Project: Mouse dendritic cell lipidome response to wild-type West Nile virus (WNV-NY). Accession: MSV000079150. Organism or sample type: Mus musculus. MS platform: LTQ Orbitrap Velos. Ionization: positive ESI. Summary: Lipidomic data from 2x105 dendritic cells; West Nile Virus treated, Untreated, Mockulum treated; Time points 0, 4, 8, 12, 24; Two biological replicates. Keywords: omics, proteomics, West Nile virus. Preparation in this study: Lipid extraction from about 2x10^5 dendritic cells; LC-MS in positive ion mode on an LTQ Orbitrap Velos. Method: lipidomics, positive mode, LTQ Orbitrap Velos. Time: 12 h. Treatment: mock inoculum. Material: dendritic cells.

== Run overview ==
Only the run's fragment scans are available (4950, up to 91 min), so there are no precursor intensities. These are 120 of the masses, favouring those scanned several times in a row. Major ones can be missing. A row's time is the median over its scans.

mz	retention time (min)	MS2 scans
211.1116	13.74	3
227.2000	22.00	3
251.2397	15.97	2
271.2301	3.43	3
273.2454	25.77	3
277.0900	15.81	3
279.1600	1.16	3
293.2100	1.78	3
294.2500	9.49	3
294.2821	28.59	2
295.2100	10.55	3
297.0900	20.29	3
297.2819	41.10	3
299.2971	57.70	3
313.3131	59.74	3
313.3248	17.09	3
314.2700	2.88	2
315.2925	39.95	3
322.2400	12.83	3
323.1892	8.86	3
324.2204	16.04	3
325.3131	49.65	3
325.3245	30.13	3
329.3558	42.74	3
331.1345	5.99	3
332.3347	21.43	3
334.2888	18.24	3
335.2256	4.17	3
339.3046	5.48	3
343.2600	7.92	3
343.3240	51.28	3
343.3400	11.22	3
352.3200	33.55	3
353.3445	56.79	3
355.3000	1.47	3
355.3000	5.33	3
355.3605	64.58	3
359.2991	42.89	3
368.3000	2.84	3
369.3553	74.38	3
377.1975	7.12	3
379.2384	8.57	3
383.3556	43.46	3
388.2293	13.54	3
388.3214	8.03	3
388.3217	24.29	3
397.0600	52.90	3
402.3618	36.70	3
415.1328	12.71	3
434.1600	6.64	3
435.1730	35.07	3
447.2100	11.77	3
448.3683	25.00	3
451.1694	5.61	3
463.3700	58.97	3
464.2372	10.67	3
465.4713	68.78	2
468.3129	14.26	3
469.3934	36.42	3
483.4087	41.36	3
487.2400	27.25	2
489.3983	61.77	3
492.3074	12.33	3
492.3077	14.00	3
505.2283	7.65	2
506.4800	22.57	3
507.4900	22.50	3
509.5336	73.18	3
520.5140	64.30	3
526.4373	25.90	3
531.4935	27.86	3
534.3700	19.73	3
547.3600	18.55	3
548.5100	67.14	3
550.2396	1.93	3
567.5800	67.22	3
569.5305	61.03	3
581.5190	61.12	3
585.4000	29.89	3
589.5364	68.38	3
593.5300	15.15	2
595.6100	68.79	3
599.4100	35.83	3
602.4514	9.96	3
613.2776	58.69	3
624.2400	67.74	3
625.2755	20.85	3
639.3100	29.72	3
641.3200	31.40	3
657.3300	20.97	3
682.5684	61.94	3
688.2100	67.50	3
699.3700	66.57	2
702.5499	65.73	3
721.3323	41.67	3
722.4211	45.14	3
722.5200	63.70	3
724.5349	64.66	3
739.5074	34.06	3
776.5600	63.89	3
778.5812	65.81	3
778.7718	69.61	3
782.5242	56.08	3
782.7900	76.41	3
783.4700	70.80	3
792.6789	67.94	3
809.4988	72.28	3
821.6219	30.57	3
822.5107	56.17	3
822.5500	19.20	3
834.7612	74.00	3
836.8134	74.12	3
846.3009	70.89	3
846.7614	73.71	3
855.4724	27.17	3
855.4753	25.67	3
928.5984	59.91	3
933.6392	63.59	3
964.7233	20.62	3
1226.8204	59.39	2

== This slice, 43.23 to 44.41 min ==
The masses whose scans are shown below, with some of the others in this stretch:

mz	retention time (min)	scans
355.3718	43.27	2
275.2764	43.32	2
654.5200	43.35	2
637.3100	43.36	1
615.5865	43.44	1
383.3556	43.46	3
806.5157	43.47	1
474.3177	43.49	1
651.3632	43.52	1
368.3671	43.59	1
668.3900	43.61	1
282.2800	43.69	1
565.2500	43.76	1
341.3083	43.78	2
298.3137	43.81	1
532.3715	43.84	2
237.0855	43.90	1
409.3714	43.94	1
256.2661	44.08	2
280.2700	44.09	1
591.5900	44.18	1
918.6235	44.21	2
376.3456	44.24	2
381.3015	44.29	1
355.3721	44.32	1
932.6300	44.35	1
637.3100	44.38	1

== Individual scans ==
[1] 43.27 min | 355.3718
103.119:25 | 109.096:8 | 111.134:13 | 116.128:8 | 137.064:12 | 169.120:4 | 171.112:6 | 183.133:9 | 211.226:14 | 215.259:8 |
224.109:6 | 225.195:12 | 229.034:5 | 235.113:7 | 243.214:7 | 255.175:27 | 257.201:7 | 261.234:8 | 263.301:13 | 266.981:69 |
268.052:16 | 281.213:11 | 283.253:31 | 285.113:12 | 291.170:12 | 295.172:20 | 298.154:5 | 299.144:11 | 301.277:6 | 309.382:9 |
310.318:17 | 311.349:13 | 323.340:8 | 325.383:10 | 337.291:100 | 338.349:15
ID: Likely siloxane background ion. A better scan would help confirm this. Estimated probability 0.93.

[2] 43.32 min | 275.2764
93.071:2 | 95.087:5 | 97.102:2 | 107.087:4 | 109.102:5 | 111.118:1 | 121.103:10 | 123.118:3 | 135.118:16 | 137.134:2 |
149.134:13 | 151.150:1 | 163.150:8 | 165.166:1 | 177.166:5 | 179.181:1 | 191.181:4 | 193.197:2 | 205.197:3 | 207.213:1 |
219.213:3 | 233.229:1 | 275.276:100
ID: Ion formula C20H35+; adduct and structure open. Estimated probability 1.00. Class: Unsaturated hydrocarbons.
Assigned peaks:
- 93.071 C7H9+ (C13H26 lost)
- 95.087 C7H11+ (C13H24 lost)
- 97.102 C7H13+ (C13H22 lost)
- 107.087 C8H11+ (C12H24 lost)
- 109.102 C8H13+ (C12H22 lost)
- 111.118 C8H15+ (C12H20 lost)
- 121.103 C9H13+ (C11H22 lost)
- 123.118 C9H15+ (C11H20 lost)
- 135.118 C10H15+ (C10H20 lost)
- 137.134 C10H17+ (C10H18 lost)
- 149.134 C11H17+ (C9H18 lost)
- 151.150 C11H19+ (C9H16 lost)
- 163.150 C12H19+ (C8H16 lost)
- 165.166 C12H21+ (C8H14 lost)
- 177.166 C13H21+ (C7H14 lost)
- 179.181 C13H23+ (C7H12 lost)
- 191.181 C14H23+ (C6H12 lost)
- 193.197 C14H25+ (C6H10 lost)
- 205.197 C15H25+ (C5H10 lost)
- 219.213 C16H27+ (C4H8 lost)
- 233.229 C17H29+ (C3H6 lost)
- 275.276 C20H35+ precursor

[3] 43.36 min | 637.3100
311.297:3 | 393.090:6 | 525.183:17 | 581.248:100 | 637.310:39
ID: Candidate ion formulas, none certain: C33H49O10S+ 0.58. The first would be C33H48O10S as [M+H]+. Assuming C33H49O10S+: fragments: 581.248 C29H41O10S+, 525.183 C25H33O10S+, 393.090 C15H21O10S+. Losses from the precursor: C4H8 to 581.248.

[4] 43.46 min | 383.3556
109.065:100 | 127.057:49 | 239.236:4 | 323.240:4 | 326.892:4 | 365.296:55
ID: Likely formula C24H46O3 ([M+H]+, ion C24H47O3+). Much of the strong signal is not assigned to this ion.

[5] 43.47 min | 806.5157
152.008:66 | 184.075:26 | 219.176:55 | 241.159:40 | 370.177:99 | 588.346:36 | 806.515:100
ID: [M+Na]+ of C48H69N3O6; a weak lead is CC(C)Cc1cc(Cn2c(=O)n(Cc3cc(CC(C)C)c(O)c(C(C)(C)C)c3)c(=O)n(Cc3cc(CC(C)C)c(O)c(C(C)(C)C)c3)c2=O)cc(C(C)(C)C)c1O or something close to it. Estimated probability 0.50. Class: Benzene and substituted derivatives.
Assigned peaks:
- 152.008 C3H3N3NaO3+
- 184.075 C10H11NNaO+
- 219.176 C15H23O+
- 241.159 C15H22NaO+
- 370.177 C18H25N3NaO4+
- 806.515 C48H69N3NaO6+ precursor

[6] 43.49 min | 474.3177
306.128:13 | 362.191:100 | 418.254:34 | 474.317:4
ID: Tentative composition C28H45NO3P+. Estimated probability 0.72. Class: Benzene and substituted derivatives.
Ranked candidates for C28H44NO3P [M+H]+:
- CC(C)(C)c1ccc(OP(N)(=O)Oc2ccc(C(C)(C)C)cc2C(C)(C)C)c(C(C)(C)C)c1 (in silico) 0.18
- not listed 0.82
Assigned peaks:
- 306.128 C16H21NO3P+ (C12H24 lost)
- 362.191 C20H29NO3P+ (C8H16 lost)
- 418.254 C24H37NO3P+ (C4H8 lost)
- 474.317 C28H45NO3P+ precursor

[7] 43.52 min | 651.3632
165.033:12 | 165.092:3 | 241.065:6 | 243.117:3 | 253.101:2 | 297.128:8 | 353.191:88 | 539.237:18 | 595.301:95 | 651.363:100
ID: Candidate ion formulas, none certain: C35H57O7P2+ 0.68. The first would be C35H56O7P2 as [M+H]+. Assuming C35H57O7P2+: assigned product ions: 595.301 C31H49O7P2+, 539.237 C27H41O7P2+, 353.191 C19H30O4P+, 297.128 C15H22O4P+, 241.065 C11H14O4P+, 165.033 C5H10O4P+. Losses from the precursor: C4H8 to 595.301.

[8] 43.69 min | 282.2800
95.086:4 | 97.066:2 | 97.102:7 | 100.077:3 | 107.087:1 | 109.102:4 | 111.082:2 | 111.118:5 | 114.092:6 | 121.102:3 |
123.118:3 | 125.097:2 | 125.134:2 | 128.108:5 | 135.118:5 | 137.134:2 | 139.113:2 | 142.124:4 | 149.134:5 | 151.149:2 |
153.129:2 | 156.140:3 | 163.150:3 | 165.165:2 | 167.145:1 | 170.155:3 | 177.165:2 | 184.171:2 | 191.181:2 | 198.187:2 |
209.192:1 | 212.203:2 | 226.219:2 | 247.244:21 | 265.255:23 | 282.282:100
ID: By mass alone: 170.155 C10H20NO+, 167.145 C11H19O+, 165.165 C12H21+, 156.140 C9H18NO+, 153.129 C10H17O+, 151.149 C11H19+, 142.124 C8H16NO+, 139.113 C9H15O+, 137.134 C10H17+, 128.108 C7H14NO+, 125.134 C9H17+, 125.097 C8H13O+, 123.118 C9H15+, 114.092 C6H12NO+, 111.118 C8H15+, 111.082 C7H11O+, 109.102 C8H13+, 100.077 C5H10NO+, 97.102 C7H13+, 97.066 C6H9O+, 95.086 C7H11+.

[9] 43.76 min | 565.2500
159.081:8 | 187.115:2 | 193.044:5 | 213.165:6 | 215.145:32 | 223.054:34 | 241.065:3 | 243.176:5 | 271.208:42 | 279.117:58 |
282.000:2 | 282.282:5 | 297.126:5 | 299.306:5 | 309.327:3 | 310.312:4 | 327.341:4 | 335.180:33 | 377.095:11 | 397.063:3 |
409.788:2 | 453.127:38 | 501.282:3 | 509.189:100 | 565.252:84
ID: Tentative composition C29H43O7P2+. Estimated probability 0.58.
Assigned peaks:
- 159.081 C11H11O+
- 213.165 C16H21+
- 215.145 C15H19O+
- 223.054 C11H12O3P+
- 243.176 C17H23O+
- 271.208 C19H27O+
- 279.117 C15H20O3P+
- 335.180 C19H28O3P+
- 377.095 C15H23O7P2+ (C14H20 lost)
- 453.127 C21H27O7P2+ (C8H16 lost)
- 509.189 C25H35O7P2+ (C4H8 lost)
- 565.252 C29H43O7P2+ precursor

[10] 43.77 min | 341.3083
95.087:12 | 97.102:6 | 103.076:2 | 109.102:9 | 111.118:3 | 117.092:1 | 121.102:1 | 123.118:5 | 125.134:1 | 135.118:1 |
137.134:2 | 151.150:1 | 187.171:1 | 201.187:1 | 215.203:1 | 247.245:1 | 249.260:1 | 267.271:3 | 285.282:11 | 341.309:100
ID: Ion formula C21H41O3+; adduct and structure open. Estimated probability 1.00. Class: Glycerolipids.
Assigned peaks:
- 95.087 C7H11+
- 97.102 C7H13+
- 103.076 C5H11O2+
- 109.102 C8H13+
- 111.118 C8H15+
- 117.092 C6H13O2+
- 121.102 C9H13+
- 123.118 C9H15+
- 125.134 C9H17+
- 135.118 C10H15+
- 137.134 C10H17+
- 151.150 C11H19+ (C10H22O3 lost)
- 187.171 C11H23O2+ (C10H18O lost)
- 201.187 C12H25O2+ (C9H16O lost)
- 215.203 C13H27O2+ (C8H14O lost)
- 247.245 C18H31+
- 249.260 C18H33+ (C3H8O3 lost)
- 267.271 C18H35O+ (C3H6O2 lost)
- 285.282 C18H37O2+ (C3H4O lost)
- 341.309 C21H41O3+ precursor

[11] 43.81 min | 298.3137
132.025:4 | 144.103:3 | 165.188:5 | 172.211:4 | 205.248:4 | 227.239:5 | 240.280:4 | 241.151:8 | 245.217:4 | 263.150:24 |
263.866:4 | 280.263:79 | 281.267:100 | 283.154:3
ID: Tentative composition C19H40NO+.

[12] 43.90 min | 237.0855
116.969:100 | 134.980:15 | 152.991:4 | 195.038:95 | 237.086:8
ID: Likely calcium adduct ion: CaC8H21O3S+. Estimated probability 0.93.

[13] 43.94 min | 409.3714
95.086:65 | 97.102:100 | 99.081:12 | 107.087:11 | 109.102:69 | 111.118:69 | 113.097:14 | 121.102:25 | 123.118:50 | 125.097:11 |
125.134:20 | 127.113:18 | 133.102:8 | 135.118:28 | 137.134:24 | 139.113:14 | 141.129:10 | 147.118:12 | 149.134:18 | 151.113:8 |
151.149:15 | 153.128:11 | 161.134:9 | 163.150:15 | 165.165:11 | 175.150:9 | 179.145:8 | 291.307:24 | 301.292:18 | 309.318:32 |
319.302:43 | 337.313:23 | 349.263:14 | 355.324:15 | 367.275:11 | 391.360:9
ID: Ion formula C26H49O3+; adduct and structure open. Estimated probability 0.93.
Assigned peaks:
- 95.086 C7H11+
- 97.102 C7H13+
- 99.081 C6H11O+
- 107.087 C8H11+
- 109.102 C8H13+
- 111.118 C8H15+
- 113.097 C7H13O+
- 121.102 C9H13+
- 123.118 C9H15+
- 125.097 C8H13O+
- 125.134 C9H17+
- 127.113 C8H15O+
- 133.102 C10H13+
- 135.118 C10H15+
- 137.134 C10H17+
- 139.113 C9H15O+
- 141.129 C9H17O+
- 147.118 C11H15+
- 149.134 C11H17+
- 151.113 C10H15O+
- 151.149 C11H19+
- 153.128 C10H17O+
- 161.134 C12H17+
- 163.150 C12H19+
- 165.165 C12H21+
- 175.150 C13H19+
- 179.145 C12H19O+
- 291.307 C21H39+ (C5H10O3 lost)
- 309.318 C21H41O+ (C5H8O2 lost)
- 319.302 C22H39O+ (C4H10O2 lost)
- 337.313 C22H41O2+ (C4H8O lost)
- 355.324 C22H43O3+ (C4H6 lost)
- 391.360 C26H47O2+ (H2O lost)

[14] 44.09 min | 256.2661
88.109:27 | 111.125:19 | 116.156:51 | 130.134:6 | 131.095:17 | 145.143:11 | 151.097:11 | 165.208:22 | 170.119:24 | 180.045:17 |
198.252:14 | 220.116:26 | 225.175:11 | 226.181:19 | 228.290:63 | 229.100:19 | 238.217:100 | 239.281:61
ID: Tentative composition C16H34NO+. A better scan would help confirm this. Much of the strong signal is not assigned to this ion.

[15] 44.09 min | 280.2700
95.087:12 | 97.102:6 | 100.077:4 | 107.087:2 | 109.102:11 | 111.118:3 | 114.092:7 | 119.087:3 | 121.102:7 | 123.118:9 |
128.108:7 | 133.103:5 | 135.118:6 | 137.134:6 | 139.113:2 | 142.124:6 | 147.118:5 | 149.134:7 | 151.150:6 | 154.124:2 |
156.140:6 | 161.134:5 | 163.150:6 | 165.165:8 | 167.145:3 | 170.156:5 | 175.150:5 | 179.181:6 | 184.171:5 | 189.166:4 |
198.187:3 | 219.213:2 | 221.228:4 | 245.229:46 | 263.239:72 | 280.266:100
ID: Unknown.

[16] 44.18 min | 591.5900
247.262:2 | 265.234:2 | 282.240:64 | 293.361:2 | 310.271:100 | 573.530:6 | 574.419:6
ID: Tentative composition C38H75N2O2+. A better scan would help confirm this. Much of the strong signal is not assigned to this ion.

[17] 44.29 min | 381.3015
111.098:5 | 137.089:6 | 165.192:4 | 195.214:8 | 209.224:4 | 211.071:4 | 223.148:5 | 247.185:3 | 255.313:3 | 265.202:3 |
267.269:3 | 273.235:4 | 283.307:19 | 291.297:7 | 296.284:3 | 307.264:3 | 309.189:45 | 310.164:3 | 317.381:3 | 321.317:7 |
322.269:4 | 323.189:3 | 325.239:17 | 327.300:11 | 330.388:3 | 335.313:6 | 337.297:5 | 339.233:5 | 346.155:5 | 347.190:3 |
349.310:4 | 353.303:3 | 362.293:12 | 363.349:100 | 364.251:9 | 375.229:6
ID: Tentative composition C21H42NaO4+. This ion alone may not settle the call.

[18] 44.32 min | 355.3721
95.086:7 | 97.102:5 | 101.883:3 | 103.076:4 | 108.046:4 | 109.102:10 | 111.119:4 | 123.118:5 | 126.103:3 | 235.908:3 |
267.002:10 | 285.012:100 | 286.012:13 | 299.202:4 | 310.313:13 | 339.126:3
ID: Likely siloxane background ion. Estimated probability 0.95.

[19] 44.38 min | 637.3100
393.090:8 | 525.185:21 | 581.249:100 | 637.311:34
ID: Candidate ion formulas, none certain: C33H49O10S+ 0.56. The first would be C33H48O10S as [M+H]+. Assuming C33H49O10S+: assigned ions: 581.249 C29H41O10S+, 525.185 C25H33O10S+, 393.090 C15H21O10S+. Losses from the precursor: C4H8 to 581.249.

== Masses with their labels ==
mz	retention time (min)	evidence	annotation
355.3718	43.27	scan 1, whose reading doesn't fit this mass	unlabelled
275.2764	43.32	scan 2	C20H35+
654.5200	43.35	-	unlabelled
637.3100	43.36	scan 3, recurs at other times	unlabelled (perhaps background, or a peak's tail)
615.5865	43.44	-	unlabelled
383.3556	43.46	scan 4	probably C24H46O3 [M+H]+ (the spectrum may be mixed)
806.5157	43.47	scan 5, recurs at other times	tentatively CC(C)Cc1cc(Cn2c(=O)n(Cc3cc(CC(C)C)c(O)c(C(C)(C)C)c3)c(=O)n(Cc3cc(CC(C)C)c(O)c(C(C)(C)C)c3)c2=O)cc(C(C)(C)C)c1O or an isomer, C48H69N3O6 [M+Na]+, usually a lab contaminant (perhaps background, or a peak's tail)
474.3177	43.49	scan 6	tentatively C28H45NO3P+
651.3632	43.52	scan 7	unlabelled
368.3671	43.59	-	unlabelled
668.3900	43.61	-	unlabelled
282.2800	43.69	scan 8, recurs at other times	unlabelled (perhaps background, or a peak's tail)
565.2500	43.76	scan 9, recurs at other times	tentatively C29H43O7P2+ (perhaps background, or a peak's tail)
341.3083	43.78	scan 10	C21H41O3+
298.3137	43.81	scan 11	tentatively C19H40NO+
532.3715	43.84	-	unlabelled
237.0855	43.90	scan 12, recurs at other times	probably a calcium adduct ion (perhaps background, or a peak's tail)
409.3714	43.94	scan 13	C26H49O3+
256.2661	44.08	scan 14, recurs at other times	tentatively C16H34NO+ (the spectrum may be mixed) (perhaps background, or a peak's tail)
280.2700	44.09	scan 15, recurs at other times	unlabelled (perhaps background, or a peak's tail)
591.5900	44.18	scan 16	tentatively C38H75N2O2+ (the spectrum may be mixed)
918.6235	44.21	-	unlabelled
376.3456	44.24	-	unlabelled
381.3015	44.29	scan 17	tentatively C21H42NaO4+
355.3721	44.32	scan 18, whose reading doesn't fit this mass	unlabelled
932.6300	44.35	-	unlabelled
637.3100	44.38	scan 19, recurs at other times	unlabelled (perhaps background, or a peak's tail)